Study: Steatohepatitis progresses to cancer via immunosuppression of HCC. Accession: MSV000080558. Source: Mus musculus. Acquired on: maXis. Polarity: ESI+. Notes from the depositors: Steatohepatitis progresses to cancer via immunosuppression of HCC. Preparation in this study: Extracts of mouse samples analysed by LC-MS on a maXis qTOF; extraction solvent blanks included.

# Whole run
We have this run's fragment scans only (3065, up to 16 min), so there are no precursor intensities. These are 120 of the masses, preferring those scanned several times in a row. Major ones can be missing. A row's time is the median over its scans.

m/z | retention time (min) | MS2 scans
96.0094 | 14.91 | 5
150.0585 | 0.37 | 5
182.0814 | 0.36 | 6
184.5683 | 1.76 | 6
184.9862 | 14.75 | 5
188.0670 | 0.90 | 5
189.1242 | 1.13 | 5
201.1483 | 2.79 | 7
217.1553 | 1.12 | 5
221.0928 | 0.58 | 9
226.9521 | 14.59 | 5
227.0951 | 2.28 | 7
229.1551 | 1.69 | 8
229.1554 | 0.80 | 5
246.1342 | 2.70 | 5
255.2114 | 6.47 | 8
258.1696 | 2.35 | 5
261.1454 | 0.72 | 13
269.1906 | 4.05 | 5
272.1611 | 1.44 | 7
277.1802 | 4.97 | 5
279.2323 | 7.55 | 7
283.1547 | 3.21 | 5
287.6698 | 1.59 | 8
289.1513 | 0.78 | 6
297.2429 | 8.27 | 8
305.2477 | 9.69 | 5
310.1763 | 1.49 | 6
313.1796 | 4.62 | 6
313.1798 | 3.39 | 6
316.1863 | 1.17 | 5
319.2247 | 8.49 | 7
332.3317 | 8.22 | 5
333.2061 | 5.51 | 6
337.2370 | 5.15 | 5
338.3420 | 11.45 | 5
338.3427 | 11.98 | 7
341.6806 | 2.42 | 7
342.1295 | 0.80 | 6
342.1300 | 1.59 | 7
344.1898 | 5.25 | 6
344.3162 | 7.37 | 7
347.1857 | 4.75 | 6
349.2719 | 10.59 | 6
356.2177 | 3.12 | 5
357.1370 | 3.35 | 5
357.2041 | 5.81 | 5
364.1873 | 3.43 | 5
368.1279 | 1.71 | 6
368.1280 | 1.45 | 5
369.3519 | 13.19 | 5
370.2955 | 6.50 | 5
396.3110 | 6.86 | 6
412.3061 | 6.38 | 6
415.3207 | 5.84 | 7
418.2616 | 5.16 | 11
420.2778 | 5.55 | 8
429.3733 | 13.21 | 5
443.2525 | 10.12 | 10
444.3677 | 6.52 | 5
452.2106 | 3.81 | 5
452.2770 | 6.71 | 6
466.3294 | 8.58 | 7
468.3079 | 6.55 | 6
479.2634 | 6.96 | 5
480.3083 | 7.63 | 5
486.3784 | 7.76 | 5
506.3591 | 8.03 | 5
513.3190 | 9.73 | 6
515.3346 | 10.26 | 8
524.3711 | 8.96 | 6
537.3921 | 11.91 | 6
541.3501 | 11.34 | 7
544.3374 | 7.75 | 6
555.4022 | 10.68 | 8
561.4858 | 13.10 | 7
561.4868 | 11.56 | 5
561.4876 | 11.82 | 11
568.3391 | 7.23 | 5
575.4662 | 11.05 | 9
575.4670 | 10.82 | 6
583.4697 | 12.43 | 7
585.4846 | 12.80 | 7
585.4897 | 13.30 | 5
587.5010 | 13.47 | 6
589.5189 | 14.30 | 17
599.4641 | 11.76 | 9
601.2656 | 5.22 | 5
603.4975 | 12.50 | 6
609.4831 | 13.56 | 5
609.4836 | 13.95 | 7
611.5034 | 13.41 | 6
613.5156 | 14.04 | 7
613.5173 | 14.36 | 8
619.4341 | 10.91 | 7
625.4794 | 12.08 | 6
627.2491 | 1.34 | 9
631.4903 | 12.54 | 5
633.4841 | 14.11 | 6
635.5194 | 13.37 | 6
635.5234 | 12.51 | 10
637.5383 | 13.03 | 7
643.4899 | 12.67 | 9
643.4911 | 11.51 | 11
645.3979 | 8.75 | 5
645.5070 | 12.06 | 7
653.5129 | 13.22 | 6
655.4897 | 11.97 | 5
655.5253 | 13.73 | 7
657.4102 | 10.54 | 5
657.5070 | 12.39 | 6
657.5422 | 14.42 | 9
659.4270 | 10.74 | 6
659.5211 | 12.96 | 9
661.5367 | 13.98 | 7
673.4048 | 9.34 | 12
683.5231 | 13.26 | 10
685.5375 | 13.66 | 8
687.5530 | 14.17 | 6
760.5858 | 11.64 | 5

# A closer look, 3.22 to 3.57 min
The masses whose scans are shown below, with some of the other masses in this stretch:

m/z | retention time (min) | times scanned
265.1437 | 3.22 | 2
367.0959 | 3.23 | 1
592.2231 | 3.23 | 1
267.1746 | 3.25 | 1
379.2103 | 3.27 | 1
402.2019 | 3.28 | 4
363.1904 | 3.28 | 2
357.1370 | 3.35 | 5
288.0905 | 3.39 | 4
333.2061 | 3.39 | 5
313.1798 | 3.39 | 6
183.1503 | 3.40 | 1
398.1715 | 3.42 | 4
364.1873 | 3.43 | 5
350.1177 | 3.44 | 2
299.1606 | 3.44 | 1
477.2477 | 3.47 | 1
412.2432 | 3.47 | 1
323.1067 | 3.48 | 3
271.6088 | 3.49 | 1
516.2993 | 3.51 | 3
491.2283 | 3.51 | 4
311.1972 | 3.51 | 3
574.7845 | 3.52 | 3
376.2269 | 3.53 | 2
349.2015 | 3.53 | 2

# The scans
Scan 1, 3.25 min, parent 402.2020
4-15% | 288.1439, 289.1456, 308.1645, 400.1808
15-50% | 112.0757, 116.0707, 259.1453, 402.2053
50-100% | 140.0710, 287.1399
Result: Ion C21H28N3O5+, likely [M+H]+ of C21H27N3O5; structure open. Confidence 0.95.
Peak formulas, by exact mass:
112.0757: C6H10NO+
116.0707: C5H10NO2+
140.0710: C7H10NO2+
259.1453: C15H19N2O2+
287.1399: C16H19N2O3+
308.1645: C20H22NO2+ loss of CH6N2O3
402.2053: C21H28N3O5+ (precursor)
Structure candidates for C21H27N3O5 [M+H]+, most likely first:
0.23 CC(=O)N1CCCC1C(=O)NC(Cc1ccccc1)C(=O)N1CCCC1C(=O)O (in silico)
0.77 none of these

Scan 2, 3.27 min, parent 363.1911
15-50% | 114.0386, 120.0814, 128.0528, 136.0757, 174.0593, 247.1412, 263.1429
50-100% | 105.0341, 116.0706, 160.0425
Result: Tentative composition C19H27N2O5+.

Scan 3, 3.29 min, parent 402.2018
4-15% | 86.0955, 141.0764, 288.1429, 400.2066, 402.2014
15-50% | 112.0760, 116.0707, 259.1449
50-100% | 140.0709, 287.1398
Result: Ion C21H28N3O5+, likely [M+H]+ of C21H27N3O5; structure open. Confidence 0.96. Class: Polypeptides.
Peak formulas, by exact mass:
86.0955: C5H12N+
112.0760: C6H10NO+
116.0707: C5H10NO2+
140.0709: C7H10NO2+
259.1449: C15H19N2O2+
287.1398: C16H19N2O3+
402.2014: C21H28N3O5+ (precursor)
Structure candidates for C21H27N3O5 [M+H]+, most likely first:
0.23 CC(=O)N1CCCC1C(=O)NC(Cc1ccccc1)C(=O)N1CCCC1C(=O)O (in silico)
0.77 none of these

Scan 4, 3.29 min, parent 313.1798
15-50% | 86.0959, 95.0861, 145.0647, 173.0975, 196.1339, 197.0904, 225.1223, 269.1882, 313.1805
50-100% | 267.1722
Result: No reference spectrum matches. No formula scored well. Fragments with one fitting formula: 95.0861 C7H11+, 86.0959 C5H12N+. Possible markers: 86.0959 (leucine or isoleucine immonium).

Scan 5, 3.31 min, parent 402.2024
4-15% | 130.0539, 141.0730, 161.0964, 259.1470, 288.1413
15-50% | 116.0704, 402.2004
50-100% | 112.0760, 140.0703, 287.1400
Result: Ion C21H28N3O5+, likely [M+H]+ of C21H27N3O5; structure open. Confidence 0.96.
Peak formulas, by exact mass:
112.0760: C6H10NO+
116.0704: C5H10NO2+
140.0703: C7H10NO2+
161.0964: C11H13O+
259.1470: C20H19+
287.1400: C16H19N2O3+
402.2004: C21H28N3O5+ (precursor)
Structure candidates for C21H27N3O5 [M+H]+, most likely first:
0.23 CC(=O)N1CCCC1C(=O)NC(Cc1ccccc1)C(=O)N1CCCC1C(=O)O (in silico)
0.77 none of these

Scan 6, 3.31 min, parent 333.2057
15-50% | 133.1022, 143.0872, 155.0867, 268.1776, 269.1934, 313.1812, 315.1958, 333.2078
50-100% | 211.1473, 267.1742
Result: Ion C20H29O4+, likely [M+H]+ of C20H28O4; structure open.

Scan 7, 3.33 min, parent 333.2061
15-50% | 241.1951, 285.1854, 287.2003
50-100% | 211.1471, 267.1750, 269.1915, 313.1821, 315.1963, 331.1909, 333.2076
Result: Formula only (level 4): C20H28O4, [M+H]+.
Peak formulas, by exact mass:
211.1471: C16H19+
241.1951: C18H25+ loss of C2H4O4
267.1750: C19H23O+
269.1915: C19H25O+ loss of CH2O2 + H2O
285.1854: C19H25O2+ loss of CH4O2
287.2003: C19H27O2+ loss of CH2O2
315.1963: C20H27O3+ loss of H2O
333.2076: C20H29O4+ (precursor)

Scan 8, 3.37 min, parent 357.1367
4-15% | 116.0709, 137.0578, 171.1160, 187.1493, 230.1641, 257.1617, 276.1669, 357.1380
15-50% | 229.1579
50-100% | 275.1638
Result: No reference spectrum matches. No formula scored well. Fragments with one fitting formula: 171.1160 C13H15+, 116.0709 C5H10NO2+.

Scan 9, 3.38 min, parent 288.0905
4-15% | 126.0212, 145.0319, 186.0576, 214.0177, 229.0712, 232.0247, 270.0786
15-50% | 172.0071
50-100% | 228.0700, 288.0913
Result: Tentative composition C12H18NO5S+. Confidence 0.84.
Peak formulas, by exact mass:
126.0212: C2H8NO3S+
145.0319: C6H9O2S+
172.0071: C6H6NO3S+
186.0576: C8H12NO2S+
214.0177: C8H8NO4S+ loss of C4H10O
228.0700: C10H14NO3S+ loss of C2H4O2
270.0786: C12H16NO4S+ loss of H2O
288.0913: C12H18NO5S+ (precursor)

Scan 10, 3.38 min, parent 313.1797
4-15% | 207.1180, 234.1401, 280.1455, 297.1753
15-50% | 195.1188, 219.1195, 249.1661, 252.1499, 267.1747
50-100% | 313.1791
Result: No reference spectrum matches. No formula scored well. Neutral losses: CH2O2 to 267.1747.

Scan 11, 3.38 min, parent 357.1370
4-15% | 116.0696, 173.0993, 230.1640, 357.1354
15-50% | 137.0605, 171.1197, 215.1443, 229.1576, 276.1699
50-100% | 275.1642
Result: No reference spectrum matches. Ranked ion formulas (unconfirmed): C18H21N4O2S+ 0.13. Fragments with one fitting formula: 137.0605 C8H9O2+.

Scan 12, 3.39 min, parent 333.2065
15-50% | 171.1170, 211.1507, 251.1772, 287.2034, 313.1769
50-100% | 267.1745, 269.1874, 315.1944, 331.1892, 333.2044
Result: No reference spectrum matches. No formula scored well. Fragments with one fitting formula: 171.1170 C13H15+.

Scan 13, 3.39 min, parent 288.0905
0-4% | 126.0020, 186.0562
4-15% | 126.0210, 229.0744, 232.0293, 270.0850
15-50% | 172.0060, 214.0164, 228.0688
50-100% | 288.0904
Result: Tentative composition C12H18NO5S+. Confidence 0.84.
Peak formulas, by exact mass:
126.0210: C2H8NO3S+
172.0060: C6H6NO3S+
214.0164: C8H8NO4S+ loss of C4H10O
228.0688: C10H14NO3S+ loss of C2H4O2
288.0904: C12H18NO5S+ (precursor)

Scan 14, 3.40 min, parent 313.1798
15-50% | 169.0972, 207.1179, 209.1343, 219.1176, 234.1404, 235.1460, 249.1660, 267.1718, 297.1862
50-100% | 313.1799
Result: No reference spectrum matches. No formula scored well.

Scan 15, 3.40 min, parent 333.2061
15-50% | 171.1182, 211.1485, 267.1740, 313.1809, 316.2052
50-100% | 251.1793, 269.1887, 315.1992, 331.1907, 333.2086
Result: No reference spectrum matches. No formula scored well.

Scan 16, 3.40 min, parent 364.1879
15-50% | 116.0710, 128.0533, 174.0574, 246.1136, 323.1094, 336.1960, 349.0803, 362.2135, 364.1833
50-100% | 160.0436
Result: Tentative composition C18H26N3O5+. A better scan would help confirm this. Much of the strong signal is not assigned to this ion.

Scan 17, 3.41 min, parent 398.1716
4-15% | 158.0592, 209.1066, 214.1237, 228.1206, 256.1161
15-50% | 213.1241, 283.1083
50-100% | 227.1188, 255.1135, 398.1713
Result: Ion C21H24N3O5+, likely [M+H]+ of C21H23N3O5; structure open. Confidence 0.84.
Peak formulas, by exact mass:
158.0592: C10H8NO+
209.1066: C14H13N2+
213.1241: C10H17N2O3+
214.1237: C14H16NO+
227.1188: C14H15N2O+
255.1135: C15H15N2O2+
283.1083: C16H15N2O3+
398.1713: C21H24N3O5+ (precursor)
Structure candidates for C21H23N3O5 [M+H]+, most likely first:
0.21 O=C(Cc1c[nH]c2ccccc12)C(=O)N1CCCC1C(=O)N1CCCC1C(=O)O (in silico)
0.79 none of these

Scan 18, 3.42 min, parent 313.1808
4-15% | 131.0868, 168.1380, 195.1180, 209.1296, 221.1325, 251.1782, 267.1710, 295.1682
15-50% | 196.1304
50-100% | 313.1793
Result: Tentative composition C20H25O3+.

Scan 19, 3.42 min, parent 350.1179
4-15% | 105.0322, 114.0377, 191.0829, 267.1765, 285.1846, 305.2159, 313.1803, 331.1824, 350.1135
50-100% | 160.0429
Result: Tentative composition C16H20N3O4S+. Confidence 0.69.
Peak formulas, by exact mass:
114.0377: C5H8NS+
160.0429: C6H10NO2S+
350.1135: C16H20N3O4S+ (precursor)

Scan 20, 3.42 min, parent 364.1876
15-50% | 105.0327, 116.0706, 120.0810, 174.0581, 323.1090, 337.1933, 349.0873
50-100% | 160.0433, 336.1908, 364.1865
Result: Tentative composition C18H26N3O5+. A better scan would help confirm this.

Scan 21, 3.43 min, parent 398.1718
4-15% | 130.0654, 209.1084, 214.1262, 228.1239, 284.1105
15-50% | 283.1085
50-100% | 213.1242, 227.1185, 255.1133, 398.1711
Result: Ion C21H24N3O5+, likely [M+H]+ of C21H23N3O5; structure open. Confidence 0.84.
Peak formulas, by exact mass:
130.0654: C9H8N+
209.1084: C14H13N2+
213.1242: C10H17N2O3+
227.1185: C14H15N2O+
255.1133: C15H15N2O2+
283.1085: C16H15N2O3+
398.1711: C21H24N3O5+ (precursor)
Structure candidates for C21H23N3O5 [M+H]+, most likely first:
0.21 O=C(Cc1c[nH]c2ccccc12)C(=O)N1CCCC1C(=O)N1CCCC1C(=O)O (in silico)
0.79 none of these

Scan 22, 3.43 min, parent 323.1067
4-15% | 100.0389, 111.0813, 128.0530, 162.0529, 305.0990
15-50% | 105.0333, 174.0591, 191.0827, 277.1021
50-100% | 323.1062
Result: Ion C15H19N2O4S+, likely [M+H]+ of C15H18N2O4S; structure open. A better scan would help confirm this. Confidence 0.85.
Peak formulas, by exact mass:
100.0389: C4H6NO2+
105.0333: C7H5O+
111.0813: C7H11O+
128.0530: C6H10NS+
174.0591: C7H12NO2S+
191.0827: C10H11N2O2+
277.1021: C14H17N2O2S+ loss of CH2O2
323.1062: C15H19N2O4S+ (precursor)
Structure candidates for C15H18N2O4S [M+H]+, most likely first:
0.10 CC1(C)SC(CNC(=O)C(=O)c2ccccc2)NC1C(=O)O (in silico)
0.90 none of these

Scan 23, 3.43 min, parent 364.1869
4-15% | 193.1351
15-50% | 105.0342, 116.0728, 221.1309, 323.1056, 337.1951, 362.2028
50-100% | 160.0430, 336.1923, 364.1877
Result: Tentative composition C18H26N3O5+. A better scan would help confirm this.

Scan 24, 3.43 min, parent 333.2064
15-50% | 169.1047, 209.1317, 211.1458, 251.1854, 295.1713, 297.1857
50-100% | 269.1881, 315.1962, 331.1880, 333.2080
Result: The ion is C20H29O4+.

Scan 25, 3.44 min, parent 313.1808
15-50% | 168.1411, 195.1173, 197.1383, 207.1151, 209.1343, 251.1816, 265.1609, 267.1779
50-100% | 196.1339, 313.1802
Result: The ion is C20H25O3+. A better scan would help confirm this.

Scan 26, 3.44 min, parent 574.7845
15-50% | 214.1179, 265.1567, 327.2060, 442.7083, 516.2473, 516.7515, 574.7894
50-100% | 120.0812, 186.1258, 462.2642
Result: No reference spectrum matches. No formula scored well. Fragments with one fitting formula: 120.0812 C8H10N+. Possible markers: 120.0812 (phenylalanine immonium).

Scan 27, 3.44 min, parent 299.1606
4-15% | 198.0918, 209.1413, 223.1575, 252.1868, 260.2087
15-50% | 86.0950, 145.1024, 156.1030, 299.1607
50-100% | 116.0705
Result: Tentative composition C14H23N2O5+. Confidence 0.58.
Peak formulas, by exact mass:
116.0705: C5H10NO2+
198.0918: C13H12NO+
223.1575: C13H21NO2+•
299.1607: C14H23N2O5+ (precursor)
Structure candidates for C14H22N2O5 [M+H]+, most likely first:
0.18 CCC(C)C(NC(=O)C1CO1)C(=O)N1CCCC1C(=O)O
0.82 none of these

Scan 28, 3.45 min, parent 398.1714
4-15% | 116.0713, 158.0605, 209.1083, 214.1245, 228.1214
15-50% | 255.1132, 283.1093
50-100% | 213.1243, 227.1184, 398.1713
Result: Ion C21H24N3O5+, likely [M+H]+ of C21H23N3O5; structure open. Confidence 0.84.
Peak formulas, by exact mass:
116.0713: C5H10NO2+
158.0605: C10H8NO+
209.1083: C14H13N2+
213.1243: C10H17N2O3+
227.1184: C14H15N2O+
255.1132: C15H15N2O2+
283.1093: C16H15N2O3+
398.1713: C21H24N3O5+ (precursor)
Structure candidates for C21H23N3O5 [M+H]+, most likely first:
0.21 O=C(Cc1c[nH]c2ccccc12)C(=O)N1CCCC1C(=O)N1CCCC1C(=O)O (in silico)
0.79 none of these

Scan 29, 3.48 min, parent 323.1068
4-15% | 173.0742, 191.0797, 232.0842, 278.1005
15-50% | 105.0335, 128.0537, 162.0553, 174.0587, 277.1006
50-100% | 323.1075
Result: The ion is C15H19N2O4S+. Confidence 0.94.
Peak formulas, by exact mass:
105.0335: C7H5O+
128.0537: C6H10NS+
162.0553: C9H8NO2+
173.0742: C7H13N2OS+
174.0587: C7H12NO2S+
232.0842: C12H12N2O3+•
277.1006: C14H17N2O2S+ loss of CH2O2
323.1075: C15H19N2O4S+ (precursor)

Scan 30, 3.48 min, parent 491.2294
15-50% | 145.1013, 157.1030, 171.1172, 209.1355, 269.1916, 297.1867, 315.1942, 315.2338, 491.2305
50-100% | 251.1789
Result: The ion is C26H35O9+. Confidence 0.99.
Peak formulas, by exact mass:
145.1013: C11H13+
171.1172: C13H15+
251.1789: C19H23+
269.1916: C19H25O+
297.1867: C20H25O2+
315.1942: C20H27O3+
315.2338: C21H31O2+
491.2305: C26H35O9+ (precursor)

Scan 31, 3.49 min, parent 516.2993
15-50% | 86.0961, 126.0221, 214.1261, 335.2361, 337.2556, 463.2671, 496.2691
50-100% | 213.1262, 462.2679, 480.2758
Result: The ion is C26H46NO7S+. Confidence 0.99. Class: Steroids and steroid derivatives.
Peak formulas, by exact mass:
86.0961: C5H12N+
126.0221: C2H8NO3S+
213.1262: C15H17O+
214.1261: C11H20NOS+
335.2361: C24H31O+
337.2556: C21H37OS+
462.2679: C26H40NO4S+ loss of 3 H2O
480.2758: C26H42NO5S+ loss of 2 H2O
Structure candidates for C26H45NO7S [M+H]+, most likely first:
0.10 taurohyocholic acid, CC(CCC(=O)NCCS(=O)(=O)O)C1CCC2C3C(O)C(O)C4CC(O)CCC4(C)C3CCC12C
0.07 CC(CCC(=O)NCCS(=O)(=O)O)C1CCC2C3(O)CCC4CC(O)CCC4(C)C3CC(O)C12C
0.83 none of these

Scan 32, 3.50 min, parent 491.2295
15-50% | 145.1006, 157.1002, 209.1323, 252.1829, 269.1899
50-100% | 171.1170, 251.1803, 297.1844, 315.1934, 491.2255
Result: The ion is C26H35O9+. Confidence 0.99.
Peak formulas, by exact mass:
145.1006: C11H13+
171.1170: C13H15+
209.1323: C16H17+
251.1803: C19H23+
269.1899: C19H25O+
297.1844: C20H25O2+
491.2255: C26H35O9+ (precursor)

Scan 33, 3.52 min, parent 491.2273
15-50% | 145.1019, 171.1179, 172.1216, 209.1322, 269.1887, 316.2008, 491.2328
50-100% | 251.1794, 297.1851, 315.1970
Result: The ion is C26H35O9+. Confidence 0.99.
Peak formulas, by exact mass:
145.1019: C11H13+
209.1322: C16H17+
251.1794: C19H23+
269.1887: C19H25O+
297.1851: C20H25O2+
315.1970: C20H27O3+
491.2328: C26H35O9+ (precursor)

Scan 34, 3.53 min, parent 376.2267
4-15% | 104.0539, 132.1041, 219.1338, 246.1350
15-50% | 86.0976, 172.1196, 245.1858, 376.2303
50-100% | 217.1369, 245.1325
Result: Ion C17H34N3O4S+, likely [M+H]+ of C17H33N3O4S; structure open. A better scan would help confirm this. Confidence 0.71.
Peak formulas, by exact mass:
217.1369: C10H21N2OS+
219.1338: C9H19N2O4+
245.1325: C11H21N2O2S+
245.1858: C12H25N2O3+
376.2303: C17H34N3O4S+ (precursor)
Structure candidates for C17H33N3O4S [M+H]+, most likely first:
0.11 Met-Ile-Leu, CCC(C)C(NC(=O)C(N)CCSC)C(=O)NC(CC(C)C)C(=O)O
0.10 Met-Ile-Ile, CCC(C)C(NC(=O)C(NC(=O)C(N)CCSC)C(C)CC)C(=O)O
0.08 Met-Leu-Leu, CSCCC(N)C(=O)NC(CC(C)C)C(=O)NC(CC(C)C)C(=O)O
0.07 Met-Leu-Ile, CCC(C)C(NC(=O)C(CC(C)C)NC(=O)C(N)CCSC)C(=O)O
0.05 Leu-Met-Ile, CCC(C)C(NC(=O)C(CCSC)NC(=O)C(N)CC(C)C)C(=O)O
0.59 none of these

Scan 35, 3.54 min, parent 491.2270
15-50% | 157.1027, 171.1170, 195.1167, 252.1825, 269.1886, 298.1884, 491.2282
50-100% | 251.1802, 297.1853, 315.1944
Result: The ion is C26H35O9+. Confidence 0.99.
Peak formulas, by exact mass:
171.1170: C13H15+
195.1167: C15H15+
251.1802: C19H23+
269.1886: C19H25O+
297.1853: C20H25O2+
315.1944: C20H27O3+
491.2282: C26H35O9+ (precursor)

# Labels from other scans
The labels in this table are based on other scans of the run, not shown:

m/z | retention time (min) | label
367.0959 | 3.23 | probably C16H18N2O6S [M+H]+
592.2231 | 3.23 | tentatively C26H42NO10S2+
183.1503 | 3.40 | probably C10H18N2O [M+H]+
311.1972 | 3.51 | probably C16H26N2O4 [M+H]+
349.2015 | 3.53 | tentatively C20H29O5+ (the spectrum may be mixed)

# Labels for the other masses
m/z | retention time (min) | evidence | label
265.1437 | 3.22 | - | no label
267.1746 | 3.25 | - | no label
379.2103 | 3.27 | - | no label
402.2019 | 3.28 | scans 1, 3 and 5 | probably C21H27N3O5 [M+H]+
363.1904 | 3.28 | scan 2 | tentatively C19H27N2O5+
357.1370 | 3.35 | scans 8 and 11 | no label
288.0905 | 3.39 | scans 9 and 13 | tentatively C12H18NO5S+
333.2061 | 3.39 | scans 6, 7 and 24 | probably C20H28O4 [M+H]+
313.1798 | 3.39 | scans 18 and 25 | tentatively C20H25O3+
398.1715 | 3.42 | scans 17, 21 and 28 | probably C21H23N3O5 [M+H]+
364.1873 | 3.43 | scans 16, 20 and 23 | tentatively C18H26N3O5+ (the spectrum may be mixed)
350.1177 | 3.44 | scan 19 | tentatively C16H20N3O4S+
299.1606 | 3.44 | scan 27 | tentatively C14H23N2O5+
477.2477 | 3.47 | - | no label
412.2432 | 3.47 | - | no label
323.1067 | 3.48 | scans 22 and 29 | probably C15H18N2O4S [M+H]+
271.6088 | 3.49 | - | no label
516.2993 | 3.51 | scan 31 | C26H46NO7S+
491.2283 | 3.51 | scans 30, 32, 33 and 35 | C26H35O9+
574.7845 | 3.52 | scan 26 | no label
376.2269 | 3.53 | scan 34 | probably C17H33N3O4S [M+H]+